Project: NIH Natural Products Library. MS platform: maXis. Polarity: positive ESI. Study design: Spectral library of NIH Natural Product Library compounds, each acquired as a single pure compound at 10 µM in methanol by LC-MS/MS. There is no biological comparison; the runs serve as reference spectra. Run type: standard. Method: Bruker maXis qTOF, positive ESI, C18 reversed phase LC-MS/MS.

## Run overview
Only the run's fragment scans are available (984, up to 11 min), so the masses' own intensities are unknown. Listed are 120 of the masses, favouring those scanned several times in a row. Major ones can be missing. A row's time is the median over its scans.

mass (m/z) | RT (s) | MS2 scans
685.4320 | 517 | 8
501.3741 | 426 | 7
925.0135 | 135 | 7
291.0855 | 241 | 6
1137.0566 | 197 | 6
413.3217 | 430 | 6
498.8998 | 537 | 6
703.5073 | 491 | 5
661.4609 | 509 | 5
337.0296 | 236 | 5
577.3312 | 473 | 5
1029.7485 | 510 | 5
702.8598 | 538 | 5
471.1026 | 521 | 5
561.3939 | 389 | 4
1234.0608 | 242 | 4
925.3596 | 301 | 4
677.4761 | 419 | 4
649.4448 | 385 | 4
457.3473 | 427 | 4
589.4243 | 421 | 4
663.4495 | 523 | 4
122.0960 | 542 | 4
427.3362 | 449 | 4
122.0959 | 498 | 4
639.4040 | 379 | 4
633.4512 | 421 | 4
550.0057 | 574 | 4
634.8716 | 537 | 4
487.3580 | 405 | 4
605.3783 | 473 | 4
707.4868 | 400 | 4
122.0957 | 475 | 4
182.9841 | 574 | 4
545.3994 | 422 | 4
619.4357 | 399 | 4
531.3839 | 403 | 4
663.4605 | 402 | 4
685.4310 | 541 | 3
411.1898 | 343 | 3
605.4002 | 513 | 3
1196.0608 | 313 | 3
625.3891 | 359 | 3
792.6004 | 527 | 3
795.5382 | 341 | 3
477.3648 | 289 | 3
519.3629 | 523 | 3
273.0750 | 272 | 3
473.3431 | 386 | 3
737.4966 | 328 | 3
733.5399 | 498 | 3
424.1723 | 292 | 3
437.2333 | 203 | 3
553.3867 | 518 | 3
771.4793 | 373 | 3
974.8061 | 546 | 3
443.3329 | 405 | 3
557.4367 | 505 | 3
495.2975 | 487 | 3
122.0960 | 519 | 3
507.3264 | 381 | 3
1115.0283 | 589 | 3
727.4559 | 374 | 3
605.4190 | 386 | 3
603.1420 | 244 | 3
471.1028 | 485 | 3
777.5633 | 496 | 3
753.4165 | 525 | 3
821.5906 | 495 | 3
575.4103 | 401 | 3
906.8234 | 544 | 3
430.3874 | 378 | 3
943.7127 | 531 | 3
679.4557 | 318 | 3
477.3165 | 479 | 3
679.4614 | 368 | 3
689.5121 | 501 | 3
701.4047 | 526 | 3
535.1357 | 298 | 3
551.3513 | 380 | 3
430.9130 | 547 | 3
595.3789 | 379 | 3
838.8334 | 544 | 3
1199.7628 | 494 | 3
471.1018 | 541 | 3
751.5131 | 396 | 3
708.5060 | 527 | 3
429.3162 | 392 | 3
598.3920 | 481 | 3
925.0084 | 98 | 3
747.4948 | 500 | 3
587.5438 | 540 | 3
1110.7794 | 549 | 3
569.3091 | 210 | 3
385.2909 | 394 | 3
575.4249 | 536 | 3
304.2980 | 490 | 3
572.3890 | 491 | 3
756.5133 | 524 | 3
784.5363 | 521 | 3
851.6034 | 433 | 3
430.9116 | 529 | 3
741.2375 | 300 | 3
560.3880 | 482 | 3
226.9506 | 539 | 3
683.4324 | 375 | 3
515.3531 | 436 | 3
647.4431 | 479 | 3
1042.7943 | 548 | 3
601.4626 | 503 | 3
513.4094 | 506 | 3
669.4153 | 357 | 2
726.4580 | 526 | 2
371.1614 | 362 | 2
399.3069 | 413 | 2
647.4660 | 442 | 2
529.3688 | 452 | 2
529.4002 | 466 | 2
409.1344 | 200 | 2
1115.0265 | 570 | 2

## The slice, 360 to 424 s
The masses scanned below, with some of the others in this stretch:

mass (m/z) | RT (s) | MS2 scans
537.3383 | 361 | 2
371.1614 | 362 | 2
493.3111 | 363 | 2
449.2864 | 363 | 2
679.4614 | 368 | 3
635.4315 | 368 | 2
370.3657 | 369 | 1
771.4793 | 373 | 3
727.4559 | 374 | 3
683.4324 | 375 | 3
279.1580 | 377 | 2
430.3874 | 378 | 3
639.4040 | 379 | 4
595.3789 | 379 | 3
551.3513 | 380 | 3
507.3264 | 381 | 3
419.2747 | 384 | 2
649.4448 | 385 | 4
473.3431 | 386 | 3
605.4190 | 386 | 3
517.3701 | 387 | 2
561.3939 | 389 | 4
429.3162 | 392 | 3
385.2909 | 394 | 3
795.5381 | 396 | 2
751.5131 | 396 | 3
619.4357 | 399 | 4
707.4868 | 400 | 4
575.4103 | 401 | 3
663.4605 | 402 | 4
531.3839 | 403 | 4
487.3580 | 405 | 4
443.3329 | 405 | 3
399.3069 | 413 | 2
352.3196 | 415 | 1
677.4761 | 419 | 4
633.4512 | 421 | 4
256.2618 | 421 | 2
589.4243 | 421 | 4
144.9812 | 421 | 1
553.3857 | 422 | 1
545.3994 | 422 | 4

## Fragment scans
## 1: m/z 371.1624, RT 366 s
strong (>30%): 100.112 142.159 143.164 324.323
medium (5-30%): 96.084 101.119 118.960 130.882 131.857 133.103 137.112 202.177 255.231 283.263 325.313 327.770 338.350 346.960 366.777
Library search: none. Formula: undetermined. By mass alone: 142.159 C9H20N+, 100.112 C6H14N+.

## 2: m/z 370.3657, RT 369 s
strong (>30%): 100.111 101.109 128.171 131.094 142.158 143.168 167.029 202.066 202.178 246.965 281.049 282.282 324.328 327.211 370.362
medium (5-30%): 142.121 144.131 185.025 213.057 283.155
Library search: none. Formula candidates: C23H48NO2+, score 0.39. Mass differences fit C2H6O to 324.328. By mass alone: 142.158 C9H20N+, 101.109 C5H13N2+, 100.111 C6H14N+.

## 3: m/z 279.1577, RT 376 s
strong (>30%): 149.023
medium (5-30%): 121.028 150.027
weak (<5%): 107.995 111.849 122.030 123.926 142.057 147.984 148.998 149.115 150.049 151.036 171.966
Likely formula C16H22O4 ([M+H]+, ion C16H23O4+). Likely class: Benzene and substituted derivatives.
Fragment ions:
  121.028 C7H5O2+
  149.023 C8H5O3+

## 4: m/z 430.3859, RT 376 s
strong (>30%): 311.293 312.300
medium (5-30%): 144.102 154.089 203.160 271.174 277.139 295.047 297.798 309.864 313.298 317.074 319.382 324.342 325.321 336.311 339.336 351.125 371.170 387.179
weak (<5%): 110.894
Tentative composition C25H52NO4+. This scan alone may not settle the call.
Fragment ions:
  144.102 C7H14NO2+
  311.293 C20H39O2+

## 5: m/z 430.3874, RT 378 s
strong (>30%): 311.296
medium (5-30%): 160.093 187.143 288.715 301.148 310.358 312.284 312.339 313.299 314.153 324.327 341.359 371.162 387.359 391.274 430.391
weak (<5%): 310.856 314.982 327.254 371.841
Tentative composition C25H52NO4+. This scan alone may not settle the call.
Fragment ions:
  311.296 C20H39O2+
  324.327 C21H42NO+
  430.391 C25H52NO4+ (precursor)

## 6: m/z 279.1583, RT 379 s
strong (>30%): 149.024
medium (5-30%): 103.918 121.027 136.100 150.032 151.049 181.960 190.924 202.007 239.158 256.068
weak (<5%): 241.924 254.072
Likely formula C16H22O4 ([M+H]+, ion C16H23O4+). Likely class: Benzene and substituted derivatives.
Fragment ions:
  121.027 C7H5O2+
  149.024 C8H5O3+
Ranked candidates for C16H22O4 [M+H]+:
  Dibutyl phthalate, CCCCOC(=O)c1ccccc1C(=O)OCCCC, p=0.44
  Diisobutyl phthalate, CC(C)COC(=O)c1ccccc1C(=O)OCC(C)C, p=0.05
  something else, p=0.51

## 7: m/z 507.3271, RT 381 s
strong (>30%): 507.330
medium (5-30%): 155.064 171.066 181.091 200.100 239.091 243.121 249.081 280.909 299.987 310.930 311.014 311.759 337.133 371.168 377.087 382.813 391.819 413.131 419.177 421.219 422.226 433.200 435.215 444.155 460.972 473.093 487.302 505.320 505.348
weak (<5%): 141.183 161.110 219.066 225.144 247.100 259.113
Tentative composition C29H47O7+. This scan alone may not settle the call.

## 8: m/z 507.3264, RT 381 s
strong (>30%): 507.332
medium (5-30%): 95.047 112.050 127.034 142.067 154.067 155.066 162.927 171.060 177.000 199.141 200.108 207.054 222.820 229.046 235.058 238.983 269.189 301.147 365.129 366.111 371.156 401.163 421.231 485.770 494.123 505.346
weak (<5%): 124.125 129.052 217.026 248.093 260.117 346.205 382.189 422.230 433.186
Tentative composition C29H47O7+. This scan alone may not settle the call.

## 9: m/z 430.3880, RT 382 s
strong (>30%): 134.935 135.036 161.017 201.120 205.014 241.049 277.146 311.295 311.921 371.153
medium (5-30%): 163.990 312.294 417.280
Tentative composition C25H52NO4+. This scan alone may not settle the call. Some main peaks are unassigned, so the spectrum may be mixed.

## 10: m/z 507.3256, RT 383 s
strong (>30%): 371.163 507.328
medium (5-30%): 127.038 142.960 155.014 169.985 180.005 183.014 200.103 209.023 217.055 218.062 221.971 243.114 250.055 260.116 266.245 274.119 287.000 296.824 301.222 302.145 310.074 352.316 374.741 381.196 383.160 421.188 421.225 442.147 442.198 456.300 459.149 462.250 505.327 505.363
Tentative composition C29H47O7+. This scan alone may not settle the call. Some main peaks are unassigned, so the spectrum may be mixed.

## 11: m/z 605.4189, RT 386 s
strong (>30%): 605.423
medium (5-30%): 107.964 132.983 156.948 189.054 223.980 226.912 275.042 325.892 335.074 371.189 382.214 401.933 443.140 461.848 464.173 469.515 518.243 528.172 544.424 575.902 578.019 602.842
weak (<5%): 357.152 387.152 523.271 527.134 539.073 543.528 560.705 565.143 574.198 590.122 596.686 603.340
Tentative composition C30H62NaO10+. Another ion of the same compound would help confirm this.

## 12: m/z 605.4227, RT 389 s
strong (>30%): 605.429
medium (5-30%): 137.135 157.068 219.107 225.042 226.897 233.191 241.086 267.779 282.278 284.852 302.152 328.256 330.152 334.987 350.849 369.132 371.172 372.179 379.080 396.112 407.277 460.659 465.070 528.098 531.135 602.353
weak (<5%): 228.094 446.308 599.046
Tentative composition C30H62NaO10+. Another ion of the same compound would help confirm this.

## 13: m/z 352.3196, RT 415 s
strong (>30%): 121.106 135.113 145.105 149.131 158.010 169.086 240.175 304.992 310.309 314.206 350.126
Tentative composition C22H42NO2+. This scan alone may not settle the call. Some main peaks are unassigned, so the spectrum may be mixed.

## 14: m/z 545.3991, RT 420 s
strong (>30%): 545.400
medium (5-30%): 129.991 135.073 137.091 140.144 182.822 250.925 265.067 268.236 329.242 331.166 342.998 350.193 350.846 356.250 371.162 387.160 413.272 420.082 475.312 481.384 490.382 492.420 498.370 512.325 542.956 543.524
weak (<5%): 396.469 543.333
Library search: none. Formula: undetermined. Mass differences fit CH2O2 + H2O to 481.384. By mass alone: 140.144 C9H18N+.

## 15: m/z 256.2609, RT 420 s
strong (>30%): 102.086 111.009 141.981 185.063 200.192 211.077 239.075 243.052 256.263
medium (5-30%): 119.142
Tentative composition C16H34NO+. This scan alone may not settle the call. Some main peaks are unassigned, so the spectrum may be mixed.

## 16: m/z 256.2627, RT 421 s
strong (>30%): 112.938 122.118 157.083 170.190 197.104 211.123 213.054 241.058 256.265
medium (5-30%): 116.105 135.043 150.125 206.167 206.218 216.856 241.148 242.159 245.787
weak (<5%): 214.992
Tentative composition C16H34NO+. This scan alone may not settle the call. Some main peaks are unassigned, so the spectrum may be mixed.

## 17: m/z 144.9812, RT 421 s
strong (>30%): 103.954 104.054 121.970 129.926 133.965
Tentative composition C5H2N2NaS+. This scan alone may not settle the call. Some main peaks are unassigned, so the spectrum may be mixed.

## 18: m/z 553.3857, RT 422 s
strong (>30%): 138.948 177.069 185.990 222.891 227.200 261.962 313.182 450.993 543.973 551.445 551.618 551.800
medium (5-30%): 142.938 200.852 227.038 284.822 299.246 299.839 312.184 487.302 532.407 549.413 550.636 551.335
Tentative composition C33H54NaO5+. Another ion of the same compound would help confirm this. Some main peaks are unassigned, so the spectrum may be mixed.

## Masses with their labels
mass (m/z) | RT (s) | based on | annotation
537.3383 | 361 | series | likely an ethoxylated polymer, in a series with steps of C2H4O
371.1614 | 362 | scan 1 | unlabelled
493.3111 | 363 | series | likely an ethoxylated polymer, in a series with steps of C2H4O
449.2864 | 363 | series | likely an ethoxylated polymer, in a series with steps of C2H4O
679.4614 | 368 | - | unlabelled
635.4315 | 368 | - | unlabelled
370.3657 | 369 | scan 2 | unlabelled
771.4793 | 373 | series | likely an ethoxylated polymer, in a series with steps of C2H4O
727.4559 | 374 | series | likely an ethoxylated polymer, in a series with steps of C2H4O
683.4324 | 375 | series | likely an ethoxylated polymer, in a series with steps of C2H4O
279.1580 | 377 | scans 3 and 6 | probably C16H22O4 [M+H]+
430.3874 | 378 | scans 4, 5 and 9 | tentatively C25H52NO4+
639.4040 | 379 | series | likely an ethoxylated polymer, in a series with steps of C2H4O
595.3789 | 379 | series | likely an ethoxylated polymer, in a series with steps of C2H4O
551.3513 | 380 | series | likely an ethoxylated polymer, in a series with steps of C2H4O
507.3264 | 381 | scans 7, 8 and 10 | tentatively C29H47O7+, in a PEG-type series, so probably a contaminant
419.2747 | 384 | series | likely an ethoxylated polymer, in a series with steps of C2H4O
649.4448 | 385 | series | likely an ethoxylated polymer, in a series with steps of C2H4O
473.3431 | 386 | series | likely an ethoxylated polymer, in a series with steps of C2H4O
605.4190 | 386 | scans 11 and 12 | tentatively C30H62NaO10+, in a PEG-type series, so probably a contaminant
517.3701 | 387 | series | likely an ethoxylated polymer, in a series with steps of C2H4O
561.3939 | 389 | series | likely an ethoxylated polymer, in a series with steps of C2H4O
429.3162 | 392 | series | likely an ethoxylated polymer, in a series with steps of C2H4O
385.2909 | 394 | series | likely an ethoxylated polymer, in a series with steps of C2H4O
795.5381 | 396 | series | likely an ethoxylated polymer, in a series with steps of C2H4O
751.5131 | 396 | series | likely an ethoxylated polymer, in a series with steps of C2H4O
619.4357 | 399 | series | likely an ethoxylated polymer, in a series with steps of C2H4O
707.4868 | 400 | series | likely an ethoxylated polymer, in a series with steps of C2H4O
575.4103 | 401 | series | likely an ethoxylated polymer, in a series with steps of C2H4O
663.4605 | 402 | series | likely an ethoxylated polymer, in a series with steps of C2H4O
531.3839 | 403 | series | likely an ethoxylated polymer, in a series with steps of C2H4O
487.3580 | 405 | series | likely an ethoxylated polymer, in a series with steps of C2H4O
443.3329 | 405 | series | likely an ethoxylated polymer, in a series with steps of C2H4O
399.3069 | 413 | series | likely an ethoxylated polymer, in a series with steps of C2H4O
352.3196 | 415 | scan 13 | tentatively C22H42NO2+ (the spectrum may be mixed)
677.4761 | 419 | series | likely an ethoxylated polymer, in a series with steps of C2H4O
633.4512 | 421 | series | likely an ethoxylated polymer, in a series with steps of C2H4O
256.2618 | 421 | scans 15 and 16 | tentatively C16H34NO+ (the spectrum may be mixed)
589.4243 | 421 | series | likely an ethoxylated polymer, in a series with steps of C2H4O
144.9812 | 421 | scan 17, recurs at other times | tentatively C5H2N2NaS+ (the spectrum may be mixed) (perhaps background, or a peak's tail)
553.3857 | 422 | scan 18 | tentatively C33H54NaO5+ (the spectrum may be mixed)
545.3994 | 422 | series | likely an ethoxylated polymer, in a series with steps of C2H4O